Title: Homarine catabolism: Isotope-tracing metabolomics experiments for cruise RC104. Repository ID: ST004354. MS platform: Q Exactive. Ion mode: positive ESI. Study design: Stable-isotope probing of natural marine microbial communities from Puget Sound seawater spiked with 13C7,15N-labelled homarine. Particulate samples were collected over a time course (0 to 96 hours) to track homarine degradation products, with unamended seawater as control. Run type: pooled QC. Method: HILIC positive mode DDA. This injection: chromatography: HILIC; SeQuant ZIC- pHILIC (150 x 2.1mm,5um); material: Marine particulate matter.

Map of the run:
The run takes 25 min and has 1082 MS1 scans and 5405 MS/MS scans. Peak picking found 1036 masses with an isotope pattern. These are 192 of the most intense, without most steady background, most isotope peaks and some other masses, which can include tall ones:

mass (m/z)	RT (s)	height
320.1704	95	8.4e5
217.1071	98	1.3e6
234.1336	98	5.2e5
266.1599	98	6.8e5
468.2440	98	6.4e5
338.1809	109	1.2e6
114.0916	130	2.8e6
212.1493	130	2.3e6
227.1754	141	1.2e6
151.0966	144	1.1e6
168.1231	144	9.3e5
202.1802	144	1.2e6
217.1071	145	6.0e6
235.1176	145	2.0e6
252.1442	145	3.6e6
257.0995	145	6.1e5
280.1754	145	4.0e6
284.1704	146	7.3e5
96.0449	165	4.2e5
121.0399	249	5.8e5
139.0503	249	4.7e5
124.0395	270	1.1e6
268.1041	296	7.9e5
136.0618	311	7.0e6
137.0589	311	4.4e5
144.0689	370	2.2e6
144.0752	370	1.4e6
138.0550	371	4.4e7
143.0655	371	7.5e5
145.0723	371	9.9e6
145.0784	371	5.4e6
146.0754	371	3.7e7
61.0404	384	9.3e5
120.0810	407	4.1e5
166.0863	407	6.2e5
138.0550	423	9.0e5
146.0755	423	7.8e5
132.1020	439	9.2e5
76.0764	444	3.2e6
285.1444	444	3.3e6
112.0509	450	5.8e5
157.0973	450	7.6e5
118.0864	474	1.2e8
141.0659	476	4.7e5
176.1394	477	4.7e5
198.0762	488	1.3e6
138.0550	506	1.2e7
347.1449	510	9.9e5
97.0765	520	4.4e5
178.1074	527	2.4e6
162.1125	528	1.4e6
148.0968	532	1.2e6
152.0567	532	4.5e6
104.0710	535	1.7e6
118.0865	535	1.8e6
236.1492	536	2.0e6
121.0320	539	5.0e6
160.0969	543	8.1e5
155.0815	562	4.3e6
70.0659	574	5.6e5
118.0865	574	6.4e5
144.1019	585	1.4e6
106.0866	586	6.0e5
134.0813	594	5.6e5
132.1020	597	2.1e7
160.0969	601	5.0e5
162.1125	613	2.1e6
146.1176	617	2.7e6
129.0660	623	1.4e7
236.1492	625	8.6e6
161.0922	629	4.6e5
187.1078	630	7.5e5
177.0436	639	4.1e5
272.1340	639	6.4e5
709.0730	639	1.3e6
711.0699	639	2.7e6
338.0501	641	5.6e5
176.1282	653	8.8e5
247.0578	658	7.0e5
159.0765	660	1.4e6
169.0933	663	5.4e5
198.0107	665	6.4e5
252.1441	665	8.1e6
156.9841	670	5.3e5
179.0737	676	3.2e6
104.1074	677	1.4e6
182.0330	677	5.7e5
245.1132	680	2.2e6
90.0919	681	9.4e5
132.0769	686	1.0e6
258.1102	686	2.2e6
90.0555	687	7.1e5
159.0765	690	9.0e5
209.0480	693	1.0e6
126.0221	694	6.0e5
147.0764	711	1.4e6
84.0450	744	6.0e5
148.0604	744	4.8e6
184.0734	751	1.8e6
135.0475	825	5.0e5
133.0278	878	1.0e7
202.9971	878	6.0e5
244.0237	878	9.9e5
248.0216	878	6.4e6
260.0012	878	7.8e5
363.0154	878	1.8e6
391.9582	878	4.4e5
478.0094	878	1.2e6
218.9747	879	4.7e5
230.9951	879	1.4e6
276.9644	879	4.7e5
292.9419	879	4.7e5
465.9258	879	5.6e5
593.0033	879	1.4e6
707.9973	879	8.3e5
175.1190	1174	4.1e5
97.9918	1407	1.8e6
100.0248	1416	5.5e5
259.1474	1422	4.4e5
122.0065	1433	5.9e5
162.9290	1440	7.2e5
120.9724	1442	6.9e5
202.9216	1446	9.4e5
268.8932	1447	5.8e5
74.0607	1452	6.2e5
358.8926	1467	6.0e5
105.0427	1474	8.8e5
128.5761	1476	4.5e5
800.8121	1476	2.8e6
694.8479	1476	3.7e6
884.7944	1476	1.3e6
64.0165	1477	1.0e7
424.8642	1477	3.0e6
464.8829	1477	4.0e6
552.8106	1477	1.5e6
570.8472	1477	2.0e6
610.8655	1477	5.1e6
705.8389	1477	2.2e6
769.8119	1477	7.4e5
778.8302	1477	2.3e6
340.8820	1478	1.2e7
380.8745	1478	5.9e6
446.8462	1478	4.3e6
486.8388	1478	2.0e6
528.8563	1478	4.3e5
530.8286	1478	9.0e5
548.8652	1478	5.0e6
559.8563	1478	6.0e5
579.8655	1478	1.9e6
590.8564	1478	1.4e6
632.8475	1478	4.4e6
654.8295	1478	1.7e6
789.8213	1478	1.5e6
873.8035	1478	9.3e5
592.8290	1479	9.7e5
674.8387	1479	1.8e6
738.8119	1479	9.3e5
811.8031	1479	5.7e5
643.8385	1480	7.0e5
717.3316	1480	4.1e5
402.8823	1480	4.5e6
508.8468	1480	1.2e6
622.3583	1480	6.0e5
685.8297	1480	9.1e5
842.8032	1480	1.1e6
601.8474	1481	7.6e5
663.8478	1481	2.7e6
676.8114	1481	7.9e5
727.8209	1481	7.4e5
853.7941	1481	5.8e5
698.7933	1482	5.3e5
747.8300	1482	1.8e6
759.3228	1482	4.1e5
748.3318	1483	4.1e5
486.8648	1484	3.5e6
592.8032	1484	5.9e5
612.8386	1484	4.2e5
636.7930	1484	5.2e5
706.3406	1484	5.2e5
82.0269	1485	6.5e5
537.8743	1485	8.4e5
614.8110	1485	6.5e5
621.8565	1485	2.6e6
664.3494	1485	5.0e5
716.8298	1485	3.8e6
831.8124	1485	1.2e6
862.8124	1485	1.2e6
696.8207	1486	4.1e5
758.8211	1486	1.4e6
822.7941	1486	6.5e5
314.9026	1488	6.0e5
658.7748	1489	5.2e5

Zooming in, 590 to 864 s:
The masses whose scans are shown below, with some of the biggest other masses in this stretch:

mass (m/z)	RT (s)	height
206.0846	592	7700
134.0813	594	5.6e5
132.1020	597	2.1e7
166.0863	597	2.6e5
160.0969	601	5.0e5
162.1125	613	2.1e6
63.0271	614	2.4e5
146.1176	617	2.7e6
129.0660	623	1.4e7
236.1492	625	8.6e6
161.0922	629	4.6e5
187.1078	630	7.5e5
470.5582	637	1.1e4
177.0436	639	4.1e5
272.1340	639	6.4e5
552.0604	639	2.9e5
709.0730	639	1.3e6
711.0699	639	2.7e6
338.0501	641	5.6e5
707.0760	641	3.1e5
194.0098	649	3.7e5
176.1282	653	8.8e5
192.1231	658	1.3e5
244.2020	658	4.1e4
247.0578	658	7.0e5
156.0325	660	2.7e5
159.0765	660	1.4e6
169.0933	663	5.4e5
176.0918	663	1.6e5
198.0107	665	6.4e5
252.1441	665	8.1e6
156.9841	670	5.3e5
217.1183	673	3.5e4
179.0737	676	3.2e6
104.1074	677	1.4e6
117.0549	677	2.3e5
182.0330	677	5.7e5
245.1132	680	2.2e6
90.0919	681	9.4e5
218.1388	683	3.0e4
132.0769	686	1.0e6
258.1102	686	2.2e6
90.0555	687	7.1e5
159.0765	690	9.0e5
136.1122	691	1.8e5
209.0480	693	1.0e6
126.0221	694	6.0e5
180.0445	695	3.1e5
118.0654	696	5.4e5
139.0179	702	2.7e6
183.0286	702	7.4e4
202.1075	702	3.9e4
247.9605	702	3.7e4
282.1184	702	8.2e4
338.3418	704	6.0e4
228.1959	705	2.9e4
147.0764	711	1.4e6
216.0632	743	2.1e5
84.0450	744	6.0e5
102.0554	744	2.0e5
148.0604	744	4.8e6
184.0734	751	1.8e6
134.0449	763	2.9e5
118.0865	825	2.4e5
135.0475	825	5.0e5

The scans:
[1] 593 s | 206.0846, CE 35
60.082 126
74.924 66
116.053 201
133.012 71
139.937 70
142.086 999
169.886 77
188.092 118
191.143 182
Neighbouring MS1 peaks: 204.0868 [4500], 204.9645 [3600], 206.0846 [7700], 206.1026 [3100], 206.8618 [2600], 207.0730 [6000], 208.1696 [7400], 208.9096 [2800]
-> Small ions: 142.086 C7H12NO2+. Tentative formulas, best first: C8H16NO3S+ 0.46.

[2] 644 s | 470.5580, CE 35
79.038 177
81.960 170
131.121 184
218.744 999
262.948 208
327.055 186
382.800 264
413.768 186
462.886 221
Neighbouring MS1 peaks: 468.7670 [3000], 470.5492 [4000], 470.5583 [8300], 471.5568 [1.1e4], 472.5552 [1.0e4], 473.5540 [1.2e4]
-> Likely inorganic or metal-containing ion. Confidence 0.65.

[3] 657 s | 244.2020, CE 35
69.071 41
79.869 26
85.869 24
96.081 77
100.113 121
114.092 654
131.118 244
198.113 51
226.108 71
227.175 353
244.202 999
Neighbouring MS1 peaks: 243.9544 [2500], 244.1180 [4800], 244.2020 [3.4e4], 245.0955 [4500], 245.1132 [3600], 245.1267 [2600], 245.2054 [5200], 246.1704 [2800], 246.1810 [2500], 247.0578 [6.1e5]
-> The ion is C12H26N3O2+. Confidence 1.00.
Peak assignments: 69.071: C5H9+; 96.081: C6H10N+; 100.113: C6H14N+; 114.092: C6H12NO+; 131.118: C6H15N2O+; 244.202: C12H26N3O2+ (precursor)

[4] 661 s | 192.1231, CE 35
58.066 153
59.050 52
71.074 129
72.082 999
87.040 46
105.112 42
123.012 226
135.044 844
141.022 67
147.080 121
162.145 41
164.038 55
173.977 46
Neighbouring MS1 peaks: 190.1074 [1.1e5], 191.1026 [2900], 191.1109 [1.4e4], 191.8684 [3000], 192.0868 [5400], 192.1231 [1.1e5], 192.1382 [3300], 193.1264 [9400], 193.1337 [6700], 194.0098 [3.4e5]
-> The ion is C8H18NO4+. Confidence 0.97.
Peak assignments: 58.066: C3H8N+; 59.050: C3H7O+; 72.082: C4H10N+

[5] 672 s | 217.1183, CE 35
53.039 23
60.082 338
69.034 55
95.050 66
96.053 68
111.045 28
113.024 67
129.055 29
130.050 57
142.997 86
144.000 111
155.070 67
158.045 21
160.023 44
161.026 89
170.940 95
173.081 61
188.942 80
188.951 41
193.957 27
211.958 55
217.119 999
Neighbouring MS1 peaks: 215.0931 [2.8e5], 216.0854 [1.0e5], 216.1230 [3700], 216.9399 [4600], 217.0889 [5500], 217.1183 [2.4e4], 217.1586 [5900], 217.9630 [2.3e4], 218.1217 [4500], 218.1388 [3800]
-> The ion is C9H17N2O4+. This ion alone may not settle the call. Confidence 0.97.
Peak assignments: 53.039: C4H5+; 60.082: C3H10N+; 69.034: C4H5O+; 95.050: C6H7O+; 111.045: C6H7O2+; 113.024: C5H5O3+; 129.055: C6H9O3+; 130.050: C5H8NO3+; 155.070: C8H11O3+; 158.045: C6H8NO4+; 173.081: C8H13O4+; 217.119: C9H17N2O4+ (precursor)

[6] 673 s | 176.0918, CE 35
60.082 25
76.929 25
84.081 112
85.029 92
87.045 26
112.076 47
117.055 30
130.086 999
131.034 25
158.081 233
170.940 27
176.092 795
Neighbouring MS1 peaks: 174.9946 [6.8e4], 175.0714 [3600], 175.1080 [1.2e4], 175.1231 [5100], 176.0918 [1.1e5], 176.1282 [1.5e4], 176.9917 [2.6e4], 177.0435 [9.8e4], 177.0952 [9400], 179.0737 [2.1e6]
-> Likely formula C7H13NO4 ([M+H]+, ion C7H14NO4+). Confidence 0.98. Class: Carboxylic acids and derivatives.
Peak assignments: 84.081: C5H10N+; 85.029: C4H5O2+; 112.076: C6H10NO+; 130.086: C6H12NO2+; 158.081: C7H12NO3+; 176.092: C7H14NO4+ (precursor)
Structure candidates for C7H13NO4 [M+H]+, most likely first: 2-(dimethylamino)pentanedioic acid, CN(C)C(CCC(=O)O)C(=O)O: 19%; 2-(ethylamino)pentanedioic acid, CCNC(CCC(=O)O)C(=O)O: 3%; none of these: 78%

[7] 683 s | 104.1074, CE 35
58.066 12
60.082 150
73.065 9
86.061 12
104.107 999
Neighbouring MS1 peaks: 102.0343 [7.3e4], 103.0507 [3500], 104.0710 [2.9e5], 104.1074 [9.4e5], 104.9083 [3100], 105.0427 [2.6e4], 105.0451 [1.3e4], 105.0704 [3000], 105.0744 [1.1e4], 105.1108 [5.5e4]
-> The ion is C5H14NO+. Confidence 1.00. Class: Organonitrogen compounds. Possibly formed in the source.
Peak assignments: 58.066: C3H8N+; 60.082: C3H10N+; 73.065: C4H9O+; 104.107: C5H14NO+ (precursor)

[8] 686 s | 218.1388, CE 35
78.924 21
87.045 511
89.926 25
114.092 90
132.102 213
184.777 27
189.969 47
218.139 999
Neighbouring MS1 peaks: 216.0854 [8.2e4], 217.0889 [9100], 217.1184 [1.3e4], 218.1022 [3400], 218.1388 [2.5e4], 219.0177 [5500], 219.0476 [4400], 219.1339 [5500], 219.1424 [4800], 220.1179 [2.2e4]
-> The ion is C10H20NO4+. Confidence 0.99.
Peak assignments: 87.045: C4H7O2+; 114.092: C6H12NO+; 132.102: C6H14NO2+; 218.139: C10H20NO4+ (precursor)

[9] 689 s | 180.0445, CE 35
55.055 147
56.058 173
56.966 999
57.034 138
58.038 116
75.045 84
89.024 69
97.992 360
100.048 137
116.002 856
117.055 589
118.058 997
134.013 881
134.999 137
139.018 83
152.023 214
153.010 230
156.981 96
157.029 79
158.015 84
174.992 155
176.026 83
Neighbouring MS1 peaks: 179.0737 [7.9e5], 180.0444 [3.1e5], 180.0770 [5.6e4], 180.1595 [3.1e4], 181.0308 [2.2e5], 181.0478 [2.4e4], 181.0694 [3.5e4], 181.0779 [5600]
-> Small ions: 117.055 C5H9O3+, 89.024 C3H5O3+, 75.045 C3H7O2+, 57.034 C3H5O+.

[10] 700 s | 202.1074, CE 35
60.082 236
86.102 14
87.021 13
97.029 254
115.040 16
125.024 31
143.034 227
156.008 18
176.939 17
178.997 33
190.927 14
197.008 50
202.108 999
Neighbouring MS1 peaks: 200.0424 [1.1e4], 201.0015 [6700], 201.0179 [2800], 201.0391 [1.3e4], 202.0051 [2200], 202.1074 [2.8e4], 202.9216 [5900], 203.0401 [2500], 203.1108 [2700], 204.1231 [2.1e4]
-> The ion is C9H16NO4+. Confidence 0.99.
Peak assignments: 60.082: C3H10N+; 97.029: C5H5O2+; 115.040: C5H7O3+; 125.024: C6H5O3+; 143.034: C6H7O4+; 202.108: C9H16NO4+ (precursor)
Structure candidates, most likely first: [(2R,3R)-2,3-dicarboxycyclopropyl]methyl-trimethylazanium, C[N+](C)(C)CC1C(C(=O)[O-])C1C(=O)O as [M+H]+: 18%; C[N+](C)(C)CCC(=CC(=O)O)C(=O)O as [M]+ (in silico): 4%; none of these: 78%

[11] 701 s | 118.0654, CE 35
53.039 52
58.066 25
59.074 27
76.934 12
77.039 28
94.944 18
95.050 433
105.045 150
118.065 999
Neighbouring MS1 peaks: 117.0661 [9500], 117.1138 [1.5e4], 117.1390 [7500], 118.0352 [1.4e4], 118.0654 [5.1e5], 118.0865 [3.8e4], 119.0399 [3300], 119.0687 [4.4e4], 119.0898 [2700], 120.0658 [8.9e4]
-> Tentative composition C8H8N+.

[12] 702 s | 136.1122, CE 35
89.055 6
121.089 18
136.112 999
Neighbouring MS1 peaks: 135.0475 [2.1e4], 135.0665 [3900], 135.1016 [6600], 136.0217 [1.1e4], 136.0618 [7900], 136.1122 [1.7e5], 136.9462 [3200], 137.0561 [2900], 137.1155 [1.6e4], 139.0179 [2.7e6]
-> The ion is C9H14N+. A better scan would help confirm this. Confidence 0.98.
Peak assignments: 121.089: C8H11N+•; 136.112: C9H14N+ (precursor)

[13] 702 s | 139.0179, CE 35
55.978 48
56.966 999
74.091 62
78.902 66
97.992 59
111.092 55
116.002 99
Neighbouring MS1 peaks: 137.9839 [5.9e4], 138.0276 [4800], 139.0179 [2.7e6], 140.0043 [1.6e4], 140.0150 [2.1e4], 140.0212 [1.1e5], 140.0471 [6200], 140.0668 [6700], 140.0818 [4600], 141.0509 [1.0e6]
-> Likely inorganic or metal-containing ion. A better scan would help confirm this. Confidence 0.78.

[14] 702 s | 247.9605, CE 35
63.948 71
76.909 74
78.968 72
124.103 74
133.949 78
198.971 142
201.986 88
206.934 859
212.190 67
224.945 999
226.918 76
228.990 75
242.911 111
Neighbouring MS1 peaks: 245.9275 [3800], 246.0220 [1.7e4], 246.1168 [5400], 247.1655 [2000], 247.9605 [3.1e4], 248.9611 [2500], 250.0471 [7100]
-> Likely inorganic or metal-containing ion. Confidence 0.80.

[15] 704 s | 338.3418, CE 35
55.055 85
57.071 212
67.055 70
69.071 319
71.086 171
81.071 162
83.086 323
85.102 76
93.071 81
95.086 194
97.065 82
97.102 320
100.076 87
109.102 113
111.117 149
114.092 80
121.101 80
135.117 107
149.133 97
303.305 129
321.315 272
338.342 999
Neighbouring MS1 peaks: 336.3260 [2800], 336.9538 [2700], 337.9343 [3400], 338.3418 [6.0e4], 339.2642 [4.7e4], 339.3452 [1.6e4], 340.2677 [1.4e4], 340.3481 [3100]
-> Likely formula C22H43NO ([M+H]+, ion C22H44NO+). Confidence 0.93. Class: Fatty Acyls.
Peak assignments: 55.055: C4H7+; 57.071: C4H9+; 67.055: C5H7+; 69.071: C5H9+; 71.086: C5H11+; 81.071: C6H9+; 83.086: C6H11+; 85.102: C6H13+; 93.071: C7H9+; 95.086: C7H11+; 97.065: C6H9O+; 97.102: C7H13+; 100.076: C5H10NO+; 109.102: C8H13+; 111.117: C8H15+; 114.092: C6H12NO+; 121.101: C9H13+; 135.117: C10H15+; 149.133: C11H17+; 303.305: C22H39+; 321.315: C22H41O+; 338.342: C22H44NO+ (precursor)

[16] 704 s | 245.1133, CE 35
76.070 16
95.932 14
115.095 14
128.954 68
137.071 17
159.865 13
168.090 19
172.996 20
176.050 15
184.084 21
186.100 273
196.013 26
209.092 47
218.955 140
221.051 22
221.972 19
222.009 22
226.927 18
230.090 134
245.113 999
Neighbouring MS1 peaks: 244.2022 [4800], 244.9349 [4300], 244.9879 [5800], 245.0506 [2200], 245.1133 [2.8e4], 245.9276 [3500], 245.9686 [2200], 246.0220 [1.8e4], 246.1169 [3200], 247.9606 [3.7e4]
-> [M+H]+ of C10H16N2O5, probably Palythine, COC1=C(NCC(=O)O)CC(O)(CO)CC1=N. Confidence 0.74. Class: Carboxylic acids and derivatives. A better scan would help confirm this.
Peak assignments: 137.071: C7H9N2O+; 209.092: C10H13N2O3+; 230.090: C9H14N2O5+•; 245.113: C10H17N2O5+ (precursor)
Structure candidates for C10H16N2O5 [M+H]+, most likely first: Palythine, COC1=C(NCC(=O)O)CC(O)(CO)CC1=N: 74%; none of these: 26%

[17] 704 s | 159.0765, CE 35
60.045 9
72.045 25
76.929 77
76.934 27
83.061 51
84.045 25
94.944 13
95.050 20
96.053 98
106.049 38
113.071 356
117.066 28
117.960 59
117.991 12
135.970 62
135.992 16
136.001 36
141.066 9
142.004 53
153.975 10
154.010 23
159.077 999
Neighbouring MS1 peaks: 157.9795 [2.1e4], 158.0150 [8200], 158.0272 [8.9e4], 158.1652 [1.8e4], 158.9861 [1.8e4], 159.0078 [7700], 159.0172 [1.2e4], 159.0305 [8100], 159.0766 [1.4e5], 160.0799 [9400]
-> The ion is C6H11N2O3+. A better scan would help confirm this.

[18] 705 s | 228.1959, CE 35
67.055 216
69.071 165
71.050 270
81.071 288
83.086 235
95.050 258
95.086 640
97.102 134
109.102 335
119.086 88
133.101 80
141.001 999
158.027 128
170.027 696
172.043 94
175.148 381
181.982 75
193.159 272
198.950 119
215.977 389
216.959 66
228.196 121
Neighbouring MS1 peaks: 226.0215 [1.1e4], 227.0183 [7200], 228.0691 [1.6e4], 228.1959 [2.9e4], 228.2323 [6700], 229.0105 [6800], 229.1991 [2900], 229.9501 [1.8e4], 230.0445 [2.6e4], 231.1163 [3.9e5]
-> The ion is C13H26NO2+. Confidence 1.00.
Peak assignments: 67.055: C5H7+; 69.071: C5H9+; 71.050: C4H7O+; 81.071: C6H9+; 83.086: C6H11+; 95.050: C6H7O+; 95.086: C7H11+; 97.102: C7H13+; 109.102: C8H13+; 119.086: C9H11+; 133.101: C10H13+; 175.148: C13H19+; 193.159: C13H21O+; 228.196: C13H26NO2+ (precursor)

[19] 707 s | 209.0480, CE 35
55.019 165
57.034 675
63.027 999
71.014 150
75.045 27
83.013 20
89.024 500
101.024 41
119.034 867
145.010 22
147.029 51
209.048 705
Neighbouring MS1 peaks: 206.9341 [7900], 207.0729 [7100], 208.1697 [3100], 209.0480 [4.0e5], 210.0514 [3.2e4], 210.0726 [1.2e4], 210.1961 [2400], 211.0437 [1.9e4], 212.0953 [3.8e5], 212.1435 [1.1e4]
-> Tentative composition C7H13O5S+. Confidence 0.85.
Peak assignments: 55.019: C3H3O+; 57.034: C3H5O+; 63.027: C2H7S+; 71.014: C3H3O2+; 89.024: C3H5O3+; 101.024: C4H5O3+; 119.034: C4H7O4+; 147.029: C5H7O5+; 209.048: C7H13O5S+ (precursor)
Structure candidates for C7H13O5S [M]+, most likely first: C[S+](C)CC(C(=O)O)C(O)C(=O)O (in silico): 9%; C[S+](C)CC(O)C(O)C(=O)C(=O)O (in silico): 7%; none of these: 84%

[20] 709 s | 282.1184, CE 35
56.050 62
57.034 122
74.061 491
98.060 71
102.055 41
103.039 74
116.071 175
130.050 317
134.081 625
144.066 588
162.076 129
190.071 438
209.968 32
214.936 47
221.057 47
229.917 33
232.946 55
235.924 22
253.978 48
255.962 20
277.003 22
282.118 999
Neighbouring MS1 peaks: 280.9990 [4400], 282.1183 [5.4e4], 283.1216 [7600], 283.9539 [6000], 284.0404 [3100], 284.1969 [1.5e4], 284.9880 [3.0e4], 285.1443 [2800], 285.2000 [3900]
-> Tentative composition C10H20NO8+. Confidence 0.51.
Peak assignments: 56.050: C3H6N+; 57.034: C3H5O+; 74.061: C3H8NO+; 98.060: C5H8NO+; 102.055: C4H8NO2+; 103.039: C4H7O3+; 116.071: C5H10NO2+; 130.050: C5H8NO3+; 134.081: C5H12NO3+; 144.066: C6H10NO3+; 162.076: C6H12NO4+; 190.071: C7H12NO5+; 282.118: C10H20NO8+ (precursor)

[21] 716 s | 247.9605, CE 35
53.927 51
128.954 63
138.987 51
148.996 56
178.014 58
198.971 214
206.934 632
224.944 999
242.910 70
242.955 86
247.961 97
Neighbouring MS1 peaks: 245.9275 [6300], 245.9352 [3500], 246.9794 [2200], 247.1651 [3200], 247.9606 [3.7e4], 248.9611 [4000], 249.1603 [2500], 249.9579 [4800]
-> Likely inorganic or metal-containing ion. Confidence 0.80.

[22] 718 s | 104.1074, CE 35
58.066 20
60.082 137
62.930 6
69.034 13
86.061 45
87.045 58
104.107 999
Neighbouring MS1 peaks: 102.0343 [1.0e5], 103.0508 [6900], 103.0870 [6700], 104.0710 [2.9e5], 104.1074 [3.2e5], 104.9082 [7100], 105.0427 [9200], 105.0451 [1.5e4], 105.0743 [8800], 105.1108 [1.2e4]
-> [M]+ of C5H14NO, probably Choline, C[N+](C)(C)CCO. Confidence 0.87. Class: Organonitrogen compounds. A better scan would help confirm this.
Peak assignments: 58.066: C3H8N+ dimethyliminium; 60.082: C3H10N+ protonated trimethylamine; 104.107: C5H14NO+ (precursor)
Structure candidates for C5H14NO [M]+, most likely first: Choline, C[N+](C)(C)CCO: 87%; none of these: 13%

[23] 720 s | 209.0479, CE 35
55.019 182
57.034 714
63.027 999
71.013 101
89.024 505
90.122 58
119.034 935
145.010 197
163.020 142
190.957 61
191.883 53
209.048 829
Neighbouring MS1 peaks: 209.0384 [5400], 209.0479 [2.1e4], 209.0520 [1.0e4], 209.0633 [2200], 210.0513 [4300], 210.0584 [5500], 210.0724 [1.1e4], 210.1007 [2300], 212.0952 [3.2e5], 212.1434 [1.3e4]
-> Small ions: 119.034 C4H7O4+, 89.024 C3H5O3+, 71.013 C3H3O2+.

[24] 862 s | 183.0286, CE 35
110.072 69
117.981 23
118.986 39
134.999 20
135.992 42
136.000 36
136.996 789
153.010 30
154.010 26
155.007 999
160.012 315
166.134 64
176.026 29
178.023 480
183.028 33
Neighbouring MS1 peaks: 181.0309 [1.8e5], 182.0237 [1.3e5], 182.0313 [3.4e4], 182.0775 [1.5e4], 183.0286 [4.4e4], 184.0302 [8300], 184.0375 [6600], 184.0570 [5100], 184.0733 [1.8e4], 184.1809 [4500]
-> Unknown.

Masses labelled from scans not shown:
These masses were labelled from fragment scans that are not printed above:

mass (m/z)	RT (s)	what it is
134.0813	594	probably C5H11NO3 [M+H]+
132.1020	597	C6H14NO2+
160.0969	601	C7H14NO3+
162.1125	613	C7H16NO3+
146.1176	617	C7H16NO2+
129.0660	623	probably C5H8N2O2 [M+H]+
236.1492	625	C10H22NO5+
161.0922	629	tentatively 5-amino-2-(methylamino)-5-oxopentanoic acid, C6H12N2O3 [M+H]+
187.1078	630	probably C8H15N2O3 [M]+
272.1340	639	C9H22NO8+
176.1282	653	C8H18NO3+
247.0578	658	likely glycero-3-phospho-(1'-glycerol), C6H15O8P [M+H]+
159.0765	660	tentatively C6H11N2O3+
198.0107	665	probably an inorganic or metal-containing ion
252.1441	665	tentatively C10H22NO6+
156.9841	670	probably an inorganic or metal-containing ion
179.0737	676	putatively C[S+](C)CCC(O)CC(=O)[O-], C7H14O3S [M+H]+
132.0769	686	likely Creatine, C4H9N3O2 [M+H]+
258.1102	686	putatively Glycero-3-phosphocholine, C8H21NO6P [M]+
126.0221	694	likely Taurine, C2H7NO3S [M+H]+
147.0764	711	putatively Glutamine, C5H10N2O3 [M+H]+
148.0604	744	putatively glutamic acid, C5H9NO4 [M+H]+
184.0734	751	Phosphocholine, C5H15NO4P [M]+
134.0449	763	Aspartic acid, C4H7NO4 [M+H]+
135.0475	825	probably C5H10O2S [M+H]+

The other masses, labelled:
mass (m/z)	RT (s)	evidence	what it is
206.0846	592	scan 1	unlabelled
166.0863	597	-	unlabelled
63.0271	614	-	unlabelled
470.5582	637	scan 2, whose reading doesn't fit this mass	unlabelled
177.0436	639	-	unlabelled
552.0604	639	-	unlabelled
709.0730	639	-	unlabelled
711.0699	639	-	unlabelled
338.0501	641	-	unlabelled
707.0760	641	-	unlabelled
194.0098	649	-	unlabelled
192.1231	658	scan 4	C8H18NO4+
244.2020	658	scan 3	C12H26N3O2+
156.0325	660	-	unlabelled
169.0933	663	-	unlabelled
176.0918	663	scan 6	probably C7H13NO4 [M+H]+
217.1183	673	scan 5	probably C9H17N2O4+
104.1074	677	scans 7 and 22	likely Choline, C5H14NO [M]+
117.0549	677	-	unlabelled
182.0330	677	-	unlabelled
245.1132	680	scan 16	likely Palythine, C10H16N2O5 [M+H]+
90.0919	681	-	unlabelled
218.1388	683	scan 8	C10H20NO4+
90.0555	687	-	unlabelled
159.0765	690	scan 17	probably C6H11N2O3+
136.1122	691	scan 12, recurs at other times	probably C9H14N+ (perhaps background, or a peak's tail)
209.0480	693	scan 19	tentatively C7H13O5S+
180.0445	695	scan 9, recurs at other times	unlabelled (perhaps background, or a peak's tail)
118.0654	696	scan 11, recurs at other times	tentatively C8H8N+ (perhaps background, or a peak's tail)
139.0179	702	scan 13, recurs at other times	probably an inorganic or metal-containing ion (perhaps background, or a peak's tail)
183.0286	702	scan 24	unlabelled
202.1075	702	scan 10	C9H16NO4+
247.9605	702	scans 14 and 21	probably an inorganic or metal-containing ion
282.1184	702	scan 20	tentatively C10H20NO8+
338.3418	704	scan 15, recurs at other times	probably C22H43NO [M+H]+ (perhaps background, or a peak's tail)
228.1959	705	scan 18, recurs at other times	C13H26NO2+ (perhaps background, or a peak's tail)
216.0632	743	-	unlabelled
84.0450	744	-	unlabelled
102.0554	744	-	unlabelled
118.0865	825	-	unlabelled